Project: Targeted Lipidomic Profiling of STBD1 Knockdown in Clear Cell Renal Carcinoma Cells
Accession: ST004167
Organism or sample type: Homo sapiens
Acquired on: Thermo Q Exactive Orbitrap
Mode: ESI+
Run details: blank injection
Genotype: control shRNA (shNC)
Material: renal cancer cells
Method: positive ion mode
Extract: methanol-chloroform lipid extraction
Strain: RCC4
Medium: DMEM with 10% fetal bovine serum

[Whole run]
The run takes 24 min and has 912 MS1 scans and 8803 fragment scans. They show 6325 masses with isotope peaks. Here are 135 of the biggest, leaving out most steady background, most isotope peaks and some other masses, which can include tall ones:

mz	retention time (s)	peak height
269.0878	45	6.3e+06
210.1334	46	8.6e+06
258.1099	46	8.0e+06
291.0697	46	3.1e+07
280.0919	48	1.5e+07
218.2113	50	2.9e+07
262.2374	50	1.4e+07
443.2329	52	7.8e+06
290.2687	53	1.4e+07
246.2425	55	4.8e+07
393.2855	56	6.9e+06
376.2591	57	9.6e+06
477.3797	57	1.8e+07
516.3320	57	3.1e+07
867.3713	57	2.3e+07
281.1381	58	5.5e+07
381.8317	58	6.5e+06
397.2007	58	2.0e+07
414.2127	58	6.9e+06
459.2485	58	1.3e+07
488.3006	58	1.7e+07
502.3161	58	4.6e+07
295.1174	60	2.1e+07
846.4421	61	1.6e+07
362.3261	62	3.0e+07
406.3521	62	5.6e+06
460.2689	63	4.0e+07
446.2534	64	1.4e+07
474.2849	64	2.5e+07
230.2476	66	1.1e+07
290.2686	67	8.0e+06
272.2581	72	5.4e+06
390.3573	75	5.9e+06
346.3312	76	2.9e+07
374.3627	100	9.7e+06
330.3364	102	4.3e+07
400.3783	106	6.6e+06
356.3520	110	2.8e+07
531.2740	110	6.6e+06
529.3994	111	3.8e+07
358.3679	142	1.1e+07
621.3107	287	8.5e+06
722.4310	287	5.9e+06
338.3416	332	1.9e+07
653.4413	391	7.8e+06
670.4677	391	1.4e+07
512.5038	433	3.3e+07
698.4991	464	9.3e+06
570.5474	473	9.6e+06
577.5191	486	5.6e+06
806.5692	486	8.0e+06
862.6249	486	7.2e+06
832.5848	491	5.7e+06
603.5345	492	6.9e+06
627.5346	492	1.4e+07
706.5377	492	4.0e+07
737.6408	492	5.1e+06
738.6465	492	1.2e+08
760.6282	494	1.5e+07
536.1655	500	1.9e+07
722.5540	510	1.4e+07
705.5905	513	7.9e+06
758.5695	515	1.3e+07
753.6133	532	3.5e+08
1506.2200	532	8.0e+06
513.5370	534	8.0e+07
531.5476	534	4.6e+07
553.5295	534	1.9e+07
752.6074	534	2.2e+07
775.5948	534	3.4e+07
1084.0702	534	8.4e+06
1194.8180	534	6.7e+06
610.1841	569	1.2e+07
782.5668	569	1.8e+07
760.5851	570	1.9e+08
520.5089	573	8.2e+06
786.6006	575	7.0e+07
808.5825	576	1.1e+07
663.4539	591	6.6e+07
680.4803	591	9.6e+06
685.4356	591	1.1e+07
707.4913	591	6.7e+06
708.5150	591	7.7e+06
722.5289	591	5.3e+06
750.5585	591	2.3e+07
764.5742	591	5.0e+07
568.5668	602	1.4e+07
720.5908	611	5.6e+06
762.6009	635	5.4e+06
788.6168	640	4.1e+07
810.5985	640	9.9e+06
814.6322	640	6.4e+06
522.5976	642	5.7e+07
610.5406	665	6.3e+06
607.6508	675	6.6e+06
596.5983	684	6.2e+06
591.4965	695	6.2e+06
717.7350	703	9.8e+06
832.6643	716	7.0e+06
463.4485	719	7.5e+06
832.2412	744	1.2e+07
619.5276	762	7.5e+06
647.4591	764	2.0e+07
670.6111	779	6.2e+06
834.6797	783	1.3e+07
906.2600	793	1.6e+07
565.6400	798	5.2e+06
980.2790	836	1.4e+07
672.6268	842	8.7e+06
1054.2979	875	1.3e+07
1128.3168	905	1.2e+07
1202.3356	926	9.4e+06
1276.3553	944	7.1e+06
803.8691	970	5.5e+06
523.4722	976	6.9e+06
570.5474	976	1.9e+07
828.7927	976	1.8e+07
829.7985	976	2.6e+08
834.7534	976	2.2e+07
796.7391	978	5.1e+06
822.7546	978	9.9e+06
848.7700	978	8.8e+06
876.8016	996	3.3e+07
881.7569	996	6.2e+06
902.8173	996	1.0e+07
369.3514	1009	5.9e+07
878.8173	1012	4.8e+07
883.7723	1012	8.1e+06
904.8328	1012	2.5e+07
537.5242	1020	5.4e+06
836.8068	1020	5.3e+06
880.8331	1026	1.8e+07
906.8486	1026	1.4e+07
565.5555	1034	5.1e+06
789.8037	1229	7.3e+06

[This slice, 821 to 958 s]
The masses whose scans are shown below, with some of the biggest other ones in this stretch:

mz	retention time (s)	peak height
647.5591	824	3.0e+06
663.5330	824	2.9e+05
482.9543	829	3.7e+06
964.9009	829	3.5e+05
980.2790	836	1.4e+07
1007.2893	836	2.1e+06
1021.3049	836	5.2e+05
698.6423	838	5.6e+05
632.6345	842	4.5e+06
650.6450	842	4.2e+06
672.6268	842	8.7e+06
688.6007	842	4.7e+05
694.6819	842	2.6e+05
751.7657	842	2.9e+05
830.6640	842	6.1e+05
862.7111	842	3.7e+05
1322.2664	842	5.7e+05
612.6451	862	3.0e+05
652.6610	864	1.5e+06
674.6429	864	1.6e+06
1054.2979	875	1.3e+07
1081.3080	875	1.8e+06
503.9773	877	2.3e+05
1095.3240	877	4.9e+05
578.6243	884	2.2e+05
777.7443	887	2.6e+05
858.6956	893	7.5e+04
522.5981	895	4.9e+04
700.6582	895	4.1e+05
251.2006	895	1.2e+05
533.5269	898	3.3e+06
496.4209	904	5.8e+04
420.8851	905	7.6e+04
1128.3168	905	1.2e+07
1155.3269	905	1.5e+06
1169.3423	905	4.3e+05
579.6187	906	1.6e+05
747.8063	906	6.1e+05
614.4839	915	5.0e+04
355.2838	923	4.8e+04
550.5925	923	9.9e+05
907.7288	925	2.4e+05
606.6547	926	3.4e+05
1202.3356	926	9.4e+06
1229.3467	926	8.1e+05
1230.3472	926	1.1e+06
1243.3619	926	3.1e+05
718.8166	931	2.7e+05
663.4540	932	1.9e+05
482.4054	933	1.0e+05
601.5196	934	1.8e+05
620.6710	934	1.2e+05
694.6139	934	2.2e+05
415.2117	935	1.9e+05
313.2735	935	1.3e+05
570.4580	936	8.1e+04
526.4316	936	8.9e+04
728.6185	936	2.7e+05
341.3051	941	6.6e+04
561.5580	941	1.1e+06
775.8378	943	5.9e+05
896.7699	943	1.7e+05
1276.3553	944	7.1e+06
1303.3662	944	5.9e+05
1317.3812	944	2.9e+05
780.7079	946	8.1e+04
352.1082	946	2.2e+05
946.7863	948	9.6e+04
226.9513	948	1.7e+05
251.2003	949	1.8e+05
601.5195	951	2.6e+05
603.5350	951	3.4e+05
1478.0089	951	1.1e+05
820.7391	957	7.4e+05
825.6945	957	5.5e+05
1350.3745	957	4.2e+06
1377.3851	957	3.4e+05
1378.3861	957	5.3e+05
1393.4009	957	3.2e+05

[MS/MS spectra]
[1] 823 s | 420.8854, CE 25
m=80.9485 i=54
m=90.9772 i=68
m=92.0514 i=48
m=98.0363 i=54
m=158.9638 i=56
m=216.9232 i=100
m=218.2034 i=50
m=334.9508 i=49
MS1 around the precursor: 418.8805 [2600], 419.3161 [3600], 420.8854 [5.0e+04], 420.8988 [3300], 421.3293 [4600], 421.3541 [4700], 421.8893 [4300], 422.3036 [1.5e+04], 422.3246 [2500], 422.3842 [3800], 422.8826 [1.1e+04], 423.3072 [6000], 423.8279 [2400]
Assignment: Reads as inorganic or metal-containing ion.

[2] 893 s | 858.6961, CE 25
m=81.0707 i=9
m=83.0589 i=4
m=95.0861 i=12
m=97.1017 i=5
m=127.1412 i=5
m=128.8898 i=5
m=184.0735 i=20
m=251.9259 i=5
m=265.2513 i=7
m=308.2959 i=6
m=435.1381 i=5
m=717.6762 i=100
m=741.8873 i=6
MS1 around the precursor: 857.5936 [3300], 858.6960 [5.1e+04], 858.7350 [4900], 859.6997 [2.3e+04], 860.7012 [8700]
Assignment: Composition C49H97NO8P+; not identified further.

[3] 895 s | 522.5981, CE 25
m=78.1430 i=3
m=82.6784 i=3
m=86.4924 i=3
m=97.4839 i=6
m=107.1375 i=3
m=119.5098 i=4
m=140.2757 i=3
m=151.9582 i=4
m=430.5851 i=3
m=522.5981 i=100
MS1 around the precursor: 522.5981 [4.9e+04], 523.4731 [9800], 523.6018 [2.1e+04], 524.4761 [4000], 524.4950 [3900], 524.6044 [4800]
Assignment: Ion formula probably C36H76N+. A better scan would help confirm this.

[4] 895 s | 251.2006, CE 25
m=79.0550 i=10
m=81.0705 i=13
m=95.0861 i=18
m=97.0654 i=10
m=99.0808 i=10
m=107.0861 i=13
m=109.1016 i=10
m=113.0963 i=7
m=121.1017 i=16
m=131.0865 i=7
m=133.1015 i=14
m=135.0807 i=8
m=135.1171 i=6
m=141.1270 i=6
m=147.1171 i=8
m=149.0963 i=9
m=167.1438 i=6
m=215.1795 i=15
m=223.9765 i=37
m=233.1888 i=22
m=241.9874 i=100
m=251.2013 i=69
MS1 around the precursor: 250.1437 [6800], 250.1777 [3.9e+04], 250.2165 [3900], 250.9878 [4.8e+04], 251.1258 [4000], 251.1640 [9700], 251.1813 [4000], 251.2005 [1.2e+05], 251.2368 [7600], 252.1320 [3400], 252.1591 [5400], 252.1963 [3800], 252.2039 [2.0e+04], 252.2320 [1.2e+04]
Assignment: Composition C16H27O2+; not identified further.

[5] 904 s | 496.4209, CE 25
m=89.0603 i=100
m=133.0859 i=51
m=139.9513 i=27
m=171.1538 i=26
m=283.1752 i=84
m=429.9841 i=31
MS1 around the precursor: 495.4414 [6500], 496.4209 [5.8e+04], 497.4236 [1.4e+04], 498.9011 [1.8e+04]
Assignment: Likely formula C26H54O7 ([M+NH4]+, ion C26H58NO7+).

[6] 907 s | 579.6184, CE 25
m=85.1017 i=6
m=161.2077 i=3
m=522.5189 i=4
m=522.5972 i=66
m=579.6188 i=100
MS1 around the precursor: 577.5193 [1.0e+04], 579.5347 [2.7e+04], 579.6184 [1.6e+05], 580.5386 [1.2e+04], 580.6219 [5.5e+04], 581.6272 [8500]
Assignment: Composition C38H79N2O+; not identified further.

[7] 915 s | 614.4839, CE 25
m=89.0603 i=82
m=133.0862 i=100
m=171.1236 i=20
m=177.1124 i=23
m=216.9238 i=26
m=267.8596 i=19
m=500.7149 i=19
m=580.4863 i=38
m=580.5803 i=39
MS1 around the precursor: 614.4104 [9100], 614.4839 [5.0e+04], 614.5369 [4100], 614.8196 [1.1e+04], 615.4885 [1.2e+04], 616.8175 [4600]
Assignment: Tentatively CCCCCCCCCCCCCOCCOCCOCCOCCOCCOCCOCCOCCOCCO or a related isomer (C31H64O10, [M+NH4]+). Likely class: Organooxygen compounds.
Peak formulas, by exact mass:
- 89.0603: C4H9O2+
- 133.0862: C6H13O3+
- 177.1124: C8H17O4+
Possible structures for C31H64O10 [M+NH4]+ (probability):
- CCCCCCCCCCCCCOCCOCCOCCOCCOCCOCCOCCOCCOCCO, p=0.22
- CCCCCCCOCCOCCOCCOCCOCCOCCOCCOCCOCCOCCCCCC, p=0.03
- something else, p=0.75

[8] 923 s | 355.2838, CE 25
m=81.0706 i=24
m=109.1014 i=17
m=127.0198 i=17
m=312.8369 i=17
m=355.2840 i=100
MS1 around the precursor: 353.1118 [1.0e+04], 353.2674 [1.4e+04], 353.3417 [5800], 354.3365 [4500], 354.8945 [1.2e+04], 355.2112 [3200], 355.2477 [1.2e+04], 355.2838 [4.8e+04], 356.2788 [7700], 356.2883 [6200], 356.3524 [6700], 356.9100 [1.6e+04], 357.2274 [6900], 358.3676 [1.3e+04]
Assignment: Ion formula probably C21H39O4+.
Peak formulas, by exact mass:
- 81.0706: C6H9+
- 109.1014: C8H13+
- 355.2840: C21H39O4+ precursor

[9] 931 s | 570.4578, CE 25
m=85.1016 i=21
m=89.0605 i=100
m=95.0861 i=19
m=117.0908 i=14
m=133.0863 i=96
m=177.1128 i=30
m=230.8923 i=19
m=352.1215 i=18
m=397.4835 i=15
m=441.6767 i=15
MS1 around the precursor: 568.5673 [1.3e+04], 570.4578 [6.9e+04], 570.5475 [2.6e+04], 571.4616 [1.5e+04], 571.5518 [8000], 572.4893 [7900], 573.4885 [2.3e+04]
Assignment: Likely formula C29H60O9 ([M+NH4]+, ion C29H64NO9+). Likely class: Organooxygen compounds.
Peak formulas, by exact mass:
- 85.1016: C6H13+
- 89.0605: C4H9O2+
- 95.0861: C7H11+
- 117.0908: C6H13O2+
- 133.0863: C6H13O3+
- 177.1128: C8H17O4+

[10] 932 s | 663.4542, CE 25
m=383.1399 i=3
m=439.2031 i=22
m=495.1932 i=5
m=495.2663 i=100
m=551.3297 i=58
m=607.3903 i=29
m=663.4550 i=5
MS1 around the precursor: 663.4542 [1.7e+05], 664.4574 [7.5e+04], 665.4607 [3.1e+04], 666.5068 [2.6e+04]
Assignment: Level 2: Tris(2,4-di-tert-butylphenyl)phosphate | C42H63O4P | [M+H]+ | CC(C)(C)c1ccc(OP(=O)(Oc2ccc(C(C)(C)C)cc2C(C)(C)C)Oc2ccc(C(C)(C)C)cc2C(C)(C)C)c(C(C)(C)C)c1. Compound class: Organic acids and derivatives > Organic phosphoric acids and derivatives.
Peak formulas, by exact mass:
- 551.3297: C34H48O4P+ loss of C8H16
- 663.4550: C42H64O4P+ precursor

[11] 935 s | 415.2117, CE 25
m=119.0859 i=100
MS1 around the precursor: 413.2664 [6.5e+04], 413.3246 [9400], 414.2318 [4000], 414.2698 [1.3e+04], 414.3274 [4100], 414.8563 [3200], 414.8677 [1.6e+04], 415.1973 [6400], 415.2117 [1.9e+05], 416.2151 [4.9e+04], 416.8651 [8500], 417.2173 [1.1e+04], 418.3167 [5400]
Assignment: Composition C24H31O6+; not identified further.
Peak formulas, by exact mass:
- 119.0859: C9H11+
Possible structures for C24H32O7 [M+H-H2O]+ (probability):
- Schizandrin, COc1cc2c(c(OC)c1OC)-c1c(cc(OC)c(OC)c1OC)CC(C)(O)C(C)C2, p=0.27
- something else, p=0.73

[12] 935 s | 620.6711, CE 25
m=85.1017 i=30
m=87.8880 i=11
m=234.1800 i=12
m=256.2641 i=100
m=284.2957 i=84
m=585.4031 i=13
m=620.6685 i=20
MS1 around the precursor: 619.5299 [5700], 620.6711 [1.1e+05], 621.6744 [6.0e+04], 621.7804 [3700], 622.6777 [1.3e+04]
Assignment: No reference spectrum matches. Ranked ion formulas (unconfirmed): C42H86NO+ 0.79. If C42H86NO+: assigned ions: 284.2957 C18H38NO+, 256.2641 C16H34NO+, 85.1017 C6H13+.

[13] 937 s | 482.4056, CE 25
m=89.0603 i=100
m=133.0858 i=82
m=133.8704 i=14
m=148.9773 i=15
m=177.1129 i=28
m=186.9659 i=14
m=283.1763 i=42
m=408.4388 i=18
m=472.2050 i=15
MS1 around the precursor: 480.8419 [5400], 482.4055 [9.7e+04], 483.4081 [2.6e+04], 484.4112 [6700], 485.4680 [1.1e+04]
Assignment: Likely formula C25H52O7 ([M+NH4]+, ion C25H56NO7+). Likely class: Organooxygen compounds.
Peak formulas, by exact mass:
- 283.1763: C12H27O7+ loss of C13H29N
Possible structures for C25H52O7 [M+NH4]+ (probability):
- CCCCCCCCCCCCCOCCOCCOCCOCCOCCOCCO, p=0.28
- CCCCCCCCCCCC(C)OCCOCCOCCOCCOCCOCCO (in silico), p=0.06
- something else, p=0.66

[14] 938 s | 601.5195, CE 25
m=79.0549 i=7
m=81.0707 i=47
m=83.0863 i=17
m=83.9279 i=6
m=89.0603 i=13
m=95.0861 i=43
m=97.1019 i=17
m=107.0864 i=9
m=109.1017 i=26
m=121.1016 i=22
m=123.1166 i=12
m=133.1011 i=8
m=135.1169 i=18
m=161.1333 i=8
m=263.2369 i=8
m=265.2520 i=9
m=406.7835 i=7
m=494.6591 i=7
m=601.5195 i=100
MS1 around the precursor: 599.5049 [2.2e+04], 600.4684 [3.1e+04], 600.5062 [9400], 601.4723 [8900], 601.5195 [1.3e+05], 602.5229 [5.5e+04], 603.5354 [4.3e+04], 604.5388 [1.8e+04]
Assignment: Likely formula C39H70O5 ([M+H-H2O]+, ion C39H69O4+).
Peak formulas, by exact mass:
- 79.0549: C6H7+
- 81.0707: C6H9+
- 83.0863: C6H11+
- 95.0861: C7H11+
- 97.1019: C7H13+
- 107.0864: C8H11+
- 109.1017: C8H13+
- 121.1016: C9H13+
- 123.1166: C9H15+
- 133.1011: C10H13+
- 135.1169: C10H15+
- 161.1333: C12H17+
- 601.5195: C39H69O4+ precursor

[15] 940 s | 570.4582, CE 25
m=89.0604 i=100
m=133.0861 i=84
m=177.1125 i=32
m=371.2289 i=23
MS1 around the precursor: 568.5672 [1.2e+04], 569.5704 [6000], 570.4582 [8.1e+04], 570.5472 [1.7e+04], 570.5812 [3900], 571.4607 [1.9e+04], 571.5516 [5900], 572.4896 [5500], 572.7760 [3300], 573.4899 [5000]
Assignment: Likely formula C29H60O9 ([M+NH4]+, ion C29H64NO9+). Likely class: Organooxygen compounds.
Peak formulas, by exact mass:
- 89.0604: C4H9O2+
- 133.0861: C6H13O3+
- 177.1125: C8H17O4+
- 371.2289: C16H35O9+ loss of C13H29N
Possible structures for C29H60O9 [M+NH4]+ (probability):
- CCCCCCCCCCCC(C)OCCOCCOCCOCCOCCOCCOCCOCCO, p=0.26
- CCCCCCCCCCCCCOCCOCCOCCOCCOCCOCCOCCOCCO, p=0.14
- CCCCCCCCCCC(CC)OCCOCCOCCOCCOCCOCCOCCOCCO (in silico), p=0.04
- CCCCCCC(CCCCCC)OCCOCCOCCOCCOCCOCCOCCOCCO (in silico), p=0.03
- something else, p=0.53

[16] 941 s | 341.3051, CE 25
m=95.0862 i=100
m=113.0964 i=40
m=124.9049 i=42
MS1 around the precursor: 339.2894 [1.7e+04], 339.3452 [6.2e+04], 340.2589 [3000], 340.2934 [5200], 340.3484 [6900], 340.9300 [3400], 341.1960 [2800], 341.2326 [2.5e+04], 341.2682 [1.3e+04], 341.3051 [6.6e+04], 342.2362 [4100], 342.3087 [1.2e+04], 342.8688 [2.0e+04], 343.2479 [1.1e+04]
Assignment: Composition C21H41O3+; not identified further.
Peak formulas, by exact mass:
- 95.0862: C7H11+
- 113.0964: C7H13O+
Possible structures for C21H40O3 [M+H]+ (probability):
- 3-(oxolan-2-yl)propyl tetradecanoate, CCCCCCCCCCCCCC(=O)OCCCC1CCCO1, p=0.10
- methyl 14-oxoicosanoate, CCCCCCC(=O)CCCCCCCCCCCCC(=O)OC, p=0.04
- something else, p=0.86

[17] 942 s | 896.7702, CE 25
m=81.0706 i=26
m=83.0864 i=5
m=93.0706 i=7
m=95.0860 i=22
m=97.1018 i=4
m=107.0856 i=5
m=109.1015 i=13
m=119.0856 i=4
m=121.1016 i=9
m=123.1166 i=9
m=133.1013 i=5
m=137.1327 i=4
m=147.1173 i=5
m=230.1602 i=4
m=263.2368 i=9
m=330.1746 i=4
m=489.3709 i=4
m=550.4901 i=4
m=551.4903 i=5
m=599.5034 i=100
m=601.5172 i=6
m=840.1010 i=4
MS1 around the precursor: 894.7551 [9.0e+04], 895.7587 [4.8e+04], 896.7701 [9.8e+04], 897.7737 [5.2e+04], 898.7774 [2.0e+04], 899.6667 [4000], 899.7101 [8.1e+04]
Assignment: triacylglycerol; TG 54:6; C57H98O6; [M+NH4]+. Sum composition; the individual chains are not resolved.
Peak formulas, by exact mass:
- 81.0706: C6H9+
- 83.0864: C6H11+
- 93.0706: C7H9+
- 95.0860: C7H11+
- 107.0856: C8H11+
- 109.1015: C8H13+
- 119.0856: C9H11+
- 121.1016: C9H13+
- 123.1166: C9H15+
- 133.1013: C10H13+
- 137.1327: C10H17+
- 147.1173: C11H15+

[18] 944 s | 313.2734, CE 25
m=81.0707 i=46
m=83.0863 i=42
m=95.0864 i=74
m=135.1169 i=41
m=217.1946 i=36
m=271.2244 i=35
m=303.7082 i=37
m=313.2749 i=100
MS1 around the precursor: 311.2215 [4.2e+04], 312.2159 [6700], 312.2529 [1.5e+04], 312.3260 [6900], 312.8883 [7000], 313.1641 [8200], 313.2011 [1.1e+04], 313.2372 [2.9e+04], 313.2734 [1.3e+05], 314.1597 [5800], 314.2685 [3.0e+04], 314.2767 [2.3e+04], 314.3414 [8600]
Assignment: Composition C19H37O3+; not identified further.
Peak formulas, by exact mass:
- 81.0707: C6H9+
- 83.0863: C6H11+
- 95.0864: C7H11+
- 135.1169: C10H15+
- 313.2749: C19H37O3+ precursor
Possible structures for C19H38O4 [M+H-H2O]+ (probability):
- 2,4-dihydroxyheptadecyl acetate, CCCCCCCCCCCCCC(O)CC(O)COC(C)=O, p=0.11
- something else, p=0.89

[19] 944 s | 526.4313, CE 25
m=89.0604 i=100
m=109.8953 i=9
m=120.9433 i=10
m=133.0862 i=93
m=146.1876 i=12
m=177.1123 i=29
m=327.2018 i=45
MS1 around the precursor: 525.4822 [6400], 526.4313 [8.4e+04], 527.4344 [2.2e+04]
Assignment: Likely formula C27H56O8 ([M+NH4]+, ion C27H60NO8+). Likely class: Organooxygen compounds.
Possible structures for C27H56O8 [M+NH4]+ (probability):
- CCCCCCCCCCCCCOCCOCCOCCOCCOCCOCCOCCO, p=0.19
- CCCCCCCCCCCC(C)OCCOCCOCCOCCOCCOCCOCCO (in silico), p=0.10
- something else, p=0.71

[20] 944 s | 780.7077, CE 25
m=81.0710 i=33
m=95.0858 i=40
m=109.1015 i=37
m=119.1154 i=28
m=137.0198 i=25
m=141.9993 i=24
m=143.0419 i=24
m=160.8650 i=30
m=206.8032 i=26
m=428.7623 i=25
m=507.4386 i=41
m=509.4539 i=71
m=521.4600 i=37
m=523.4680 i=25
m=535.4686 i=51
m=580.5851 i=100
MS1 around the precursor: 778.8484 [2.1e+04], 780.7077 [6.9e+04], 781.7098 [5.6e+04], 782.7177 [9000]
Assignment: Composition C48H94NO6+; not identified further.

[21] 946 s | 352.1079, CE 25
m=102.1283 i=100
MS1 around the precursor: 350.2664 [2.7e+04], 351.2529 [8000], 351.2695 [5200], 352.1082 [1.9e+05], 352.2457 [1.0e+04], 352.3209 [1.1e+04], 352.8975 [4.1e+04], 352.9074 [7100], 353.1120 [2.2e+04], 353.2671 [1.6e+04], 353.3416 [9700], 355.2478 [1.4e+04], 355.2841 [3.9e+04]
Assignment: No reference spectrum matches. Ranked ion formulas (unconfirmed): C9H22NO13+ 0.09. Fragments with one fitting formula: 102.1283 C6H16N+.

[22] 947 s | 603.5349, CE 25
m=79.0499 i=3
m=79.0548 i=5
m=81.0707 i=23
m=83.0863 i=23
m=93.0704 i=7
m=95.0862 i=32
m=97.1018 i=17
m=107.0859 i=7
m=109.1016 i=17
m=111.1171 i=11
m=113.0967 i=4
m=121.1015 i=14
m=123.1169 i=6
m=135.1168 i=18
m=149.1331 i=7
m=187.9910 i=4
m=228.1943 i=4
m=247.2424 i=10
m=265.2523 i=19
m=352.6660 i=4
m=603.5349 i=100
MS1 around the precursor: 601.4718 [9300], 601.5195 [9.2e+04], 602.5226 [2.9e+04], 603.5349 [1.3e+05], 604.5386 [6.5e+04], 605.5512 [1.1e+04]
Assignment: Composition C39H71O4+; not identified further. Likely class: Glycerolipids.
Peak formulas, by exact mass:
- 79.0548: C6H7+
- 81.0707: C6H9+
- 83.0863: C6H11+
- 93.0704: C7H9+
- 95.0862: C7H11+
- 97.1018: C7H13+
- 107.0859: C8H11+
- 109.1016: C8H13+
- 111.1171: C8H15+
- 113.0967: C7H13O+
- 121.1015: C9H13+
- 123.1169: C9H15+
- 135.1168: C10H15+
- 149.1331: C11H17+
- 247.2424: C18H31+
- 603.5349: C39H71O4+ precursor

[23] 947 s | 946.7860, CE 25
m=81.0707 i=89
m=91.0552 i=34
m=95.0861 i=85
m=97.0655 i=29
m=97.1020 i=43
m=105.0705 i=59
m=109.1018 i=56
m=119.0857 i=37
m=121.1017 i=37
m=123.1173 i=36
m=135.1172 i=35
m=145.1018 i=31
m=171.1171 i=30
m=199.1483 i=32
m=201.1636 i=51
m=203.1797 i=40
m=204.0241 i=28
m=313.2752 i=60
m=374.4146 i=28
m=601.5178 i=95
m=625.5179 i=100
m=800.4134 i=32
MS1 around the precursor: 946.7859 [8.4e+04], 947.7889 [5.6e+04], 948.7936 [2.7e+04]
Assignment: Composition C61H104NO6+; not identified further. Likely class: Glycerolipids.
Peak formulas, by exact mass:
- 81.0707: C6H9+
- 91.0552: C7H7+
- 95.0861: C7H11+
- 97.0655: C6H9O+
- 97.1020: C7H13+
- 105.0705: C8H9+
- 109.1018: C8H13+
- 119.0857: C9H11+
- 121.1017: C9H13+
- 123.1173: C9H15+
- 135.1172: C10H15+
- 145.1018: C11H13+
- 171.1171: C13H15+
- 199.1483: C15H19+
- 203.1797: C15H23+
- 313.2752: C19H37O3+

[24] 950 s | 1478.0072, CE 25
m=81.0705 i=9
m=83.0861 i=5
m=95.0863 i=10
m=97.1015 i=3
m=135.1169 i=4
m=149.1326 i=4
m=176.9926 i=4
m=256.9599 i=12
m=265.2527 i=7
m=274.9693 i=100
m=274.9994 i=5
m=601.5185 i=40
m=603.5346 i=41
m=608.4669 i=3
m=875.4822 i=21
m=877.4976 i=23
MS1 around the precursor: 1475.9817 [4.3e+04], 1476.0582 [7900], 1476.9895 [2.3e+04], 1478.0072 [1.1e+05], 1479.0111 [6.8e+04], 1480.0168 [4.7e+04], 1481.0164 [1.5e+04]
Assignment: Tentatively the lipid CL 72:5 (C81H148O17P2, [M+Na]+). Some main peaks are unassigned, so the spectrum may be mixed.

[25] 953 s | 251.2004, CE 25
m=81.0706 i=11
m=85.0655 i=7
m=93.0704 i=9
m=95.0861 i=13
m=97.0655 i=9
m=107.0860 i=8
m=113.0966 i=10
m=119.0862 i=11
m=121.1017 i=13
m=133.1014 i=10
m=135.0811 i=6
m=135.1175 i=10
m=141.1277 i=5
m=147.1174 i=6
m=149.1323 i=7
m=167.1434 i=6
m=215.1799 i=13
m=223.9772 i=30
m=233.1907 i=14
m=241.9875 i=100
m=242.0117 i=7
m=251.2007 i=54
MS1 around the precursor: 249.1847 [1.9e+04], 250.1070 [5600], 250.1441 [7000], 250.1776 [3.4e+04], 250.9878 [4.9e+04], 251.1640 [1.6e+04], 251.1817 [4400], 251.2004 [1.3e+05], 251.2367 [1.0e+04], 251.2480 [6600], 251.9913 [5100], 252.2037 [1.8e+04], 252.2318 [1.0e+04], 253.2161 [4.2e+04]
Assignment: Composition C16H27O2+; not identified further.

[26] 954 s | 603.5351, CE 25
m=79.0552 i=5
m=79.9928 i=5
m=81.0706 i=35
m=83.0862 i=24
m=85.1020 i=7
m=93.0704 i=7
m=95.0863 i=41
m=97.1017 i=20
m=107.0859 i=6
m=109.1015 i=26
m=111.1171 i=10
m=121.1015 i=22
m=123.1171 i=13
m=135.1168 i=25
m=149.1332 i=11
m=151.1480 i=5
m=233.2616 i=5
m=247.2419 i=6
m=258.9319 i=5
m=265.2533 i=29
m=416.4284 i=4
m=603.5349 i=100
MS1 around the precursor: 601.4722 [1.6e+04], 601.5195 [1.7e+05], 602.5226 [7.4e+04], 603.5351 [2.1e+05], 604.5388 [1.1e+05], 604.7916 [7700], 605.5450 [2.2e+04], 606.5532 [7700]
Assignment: Composition C39H71O4+; not identified further. Likely class: Glycerolipids.
Peak formulas, by exact mass:
- 79.0552: C6H7+
- 81.0706: C6H9+
- 83.0862: C6H11+
- 85.1020: C6H13+
- 93.0704: C7H9+
- 95.0863: C7H11+
- 97.1017: C7H13+
- 107.0859: C8H11+
- 109.1015: C8H13+
- 111.1171: C8H15+
- 121.1015: C9H13+
- 123.1171: C9H15+
- 135.1168: C10H15+
- 149.1332: C11H17+
- 151.1480: C11H19+
- 265.2533: C18H33O+
- 603.5349: C39H71O4+ precursor

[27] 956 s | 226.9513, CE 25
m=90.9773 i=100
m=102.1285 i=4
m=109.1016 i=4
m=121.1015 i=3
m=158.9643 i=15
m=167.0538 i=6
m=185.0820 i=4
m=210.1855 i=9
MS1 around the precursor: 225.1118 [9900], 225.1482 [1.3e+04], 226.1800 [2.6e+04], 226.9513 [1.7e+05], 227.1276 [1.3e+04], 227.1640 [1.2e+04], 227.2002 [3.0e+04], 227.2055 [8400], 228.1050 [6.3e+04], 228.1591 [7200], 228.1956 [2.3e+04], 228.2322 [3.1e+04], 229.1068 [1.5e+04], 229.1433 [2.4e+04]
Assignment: Reads as salt cluster ion.

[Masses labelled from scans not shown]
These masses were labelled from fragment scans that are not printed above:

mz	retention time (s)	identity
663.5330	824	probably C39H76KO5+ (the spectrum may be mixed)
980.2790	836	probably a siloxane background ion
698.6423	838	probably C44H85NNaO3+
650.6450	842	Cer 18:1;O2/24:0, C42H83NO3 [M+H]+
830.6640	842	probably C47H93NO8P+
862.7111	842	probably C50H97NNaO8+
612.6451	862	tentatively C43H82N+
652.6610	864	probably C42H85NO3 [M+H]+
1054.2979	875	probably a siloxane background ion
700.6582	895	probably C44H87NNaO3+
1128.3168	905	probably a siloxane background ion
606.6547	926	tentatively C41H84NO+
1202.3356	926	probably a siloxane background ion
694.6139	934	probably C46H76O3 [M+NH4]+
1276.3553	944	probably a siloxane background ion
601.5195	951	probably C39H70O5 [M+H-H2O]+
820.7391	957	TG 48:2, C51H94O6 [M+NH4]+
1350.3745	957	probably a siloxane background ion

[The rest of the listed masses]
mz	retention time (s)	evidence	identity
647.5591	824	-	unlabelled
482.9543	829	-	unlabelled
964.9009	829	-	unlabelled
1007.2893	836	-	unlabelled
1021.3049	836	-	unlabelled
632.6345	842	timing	probably [M+H-H2O]+ of the molecule that gives 650.6450 (Cer 18:1;O2/24:0)
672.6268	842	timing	probably [M+Na]+ of the molecule that gives 650.6450 (Cer 18:1;O2/24:0)
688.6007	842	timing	probably [M+K]+ of the molecule that gives 650.6450 (Cer 18:1;O2/24:0)
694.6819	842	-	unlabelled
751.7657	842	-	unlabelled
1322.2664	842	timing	probably [2M+Na]+ of the molecule that gives 650.6450 (Cer 18:1;O2/24:0)
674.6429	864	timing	probably [M+Na]+ of the molecule that gives 652.6610 (C42H85NO3)
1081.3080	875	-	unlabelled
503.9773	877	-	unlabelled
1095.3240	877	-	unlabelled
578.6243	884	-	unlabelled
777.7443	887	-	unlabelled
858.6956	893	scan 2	probably C49H97NO8P+
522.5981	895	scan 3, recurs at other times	tentatively C36H76N+ (perhaps background, or a peak's tail)
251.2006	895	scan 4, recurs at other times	probably C16H27O2+ (perhaps background, or a peak's tail)
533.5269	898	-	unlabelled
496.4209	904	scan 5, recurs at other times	probably C26H54O7 [M+NH4]+ (perhaps background, or a peak's tail)
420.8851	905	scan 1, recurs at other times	probably an inorganic or metal-containing ion (perhaps background, or a peak's tail)
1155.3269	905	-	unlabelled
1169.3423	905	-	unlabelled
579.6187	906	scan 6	probably C38H79N2O+
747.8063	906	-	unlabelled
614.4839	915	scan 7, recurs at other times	tentatively CCCCCCCCCCCCCOCCOCCOCCOCCOCCOCCOCCOCCOCCO or an isomer, C31H64O10 [M+NH4]+, usually a lab contaminant (perhaps background, or a peak's tail)
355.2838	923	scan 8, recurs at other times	tentatively C21H39O4+ (perhaps background, or a peak's tail)
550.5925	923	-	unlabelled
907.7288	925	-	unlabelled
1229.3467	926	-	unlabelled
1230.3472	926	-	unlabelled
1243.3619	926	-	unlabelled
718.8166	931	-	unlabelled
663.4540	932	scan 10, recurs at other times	putatively Tris(2,4-di-tert-butylphenyl)phosphate, C42H63O4P [M+H]+, usually a lab contaminant (perhaps background, or a peak's tail)
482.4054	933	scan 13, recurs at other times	probably C25H52O7 [M+NH4]+ (perhaps background, or a peak's tail)
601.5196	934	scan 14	probably C39H70O5 [M+H-H2O]+
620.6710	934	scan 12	unlabelled
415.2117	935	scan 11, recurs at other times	C24H31O6+ (perhaps background, or a peak's tail)
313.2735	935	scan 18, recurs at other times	C19H37O3+ (perhaps background, or a peak's tail)
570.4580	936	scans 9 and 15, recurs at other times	probably C29H60O9 [M+NH4]+ (perhaps background, or a peak's tail)
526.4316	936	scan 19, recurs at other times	probably C27H56O8 [M+NH4]+ (perhaps background, or a peak's tail)
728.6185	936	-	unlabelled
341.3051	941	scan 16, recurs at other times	C21H41O3+ (perhaps background, or a peak's tail)
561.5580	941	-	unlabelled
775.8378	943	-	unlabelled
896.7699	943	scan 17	TG 54:6, C57H98O6 [M+NH4]+
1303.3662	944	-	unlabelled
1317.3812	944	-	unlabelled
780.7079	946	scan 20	probably C48H94NO6+
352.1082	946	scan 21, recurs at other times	unlabelled (perhaps background, or a peak's tail)
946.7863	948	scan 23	C61H104NO6+
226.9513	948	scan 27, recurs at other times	probably a salt cluster ion (perhaps background, or a peak's tail)
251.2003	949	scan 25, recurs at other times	probably C16H27O2+ (perhaps background, or a peak's tail)
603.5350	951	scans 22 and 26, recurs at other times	C39H71O4+ (perhaps background, or a peak's tail)
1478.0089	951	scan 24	tentatively CL 72:5, C81H148O17P2 [M+Na]+ (the spectrum may be mixed)
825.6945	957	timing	probably [M+Na]+ of the molecule that gives 820.7391 (TG 48:2)
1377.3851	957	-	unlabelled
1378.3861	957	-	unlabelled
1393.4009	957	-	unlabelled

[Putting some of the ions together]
- At 842 s, 5 masses probably come from one molecule, Cer 18:1;O2/24:0 (C42H83NO3): 650.6450 [M+H]+, 672.6268 [M+Na]+, 688.6007 [M+K]+, 632.6345 [M+H-H2O]+ and 1322.2664 [2M+Na]+.
- At 864 s, 2 masses probably come from one molecule, C42H85NO3: 652.6610 [M+H]+ and 674.6429 [M+Na]+.
- At 957 s, 2 masses probably come from one molecule, TG 48:2 (C51H94O6): 820.7391 [M+NH4]+ and 825.6945 [M+Na]+.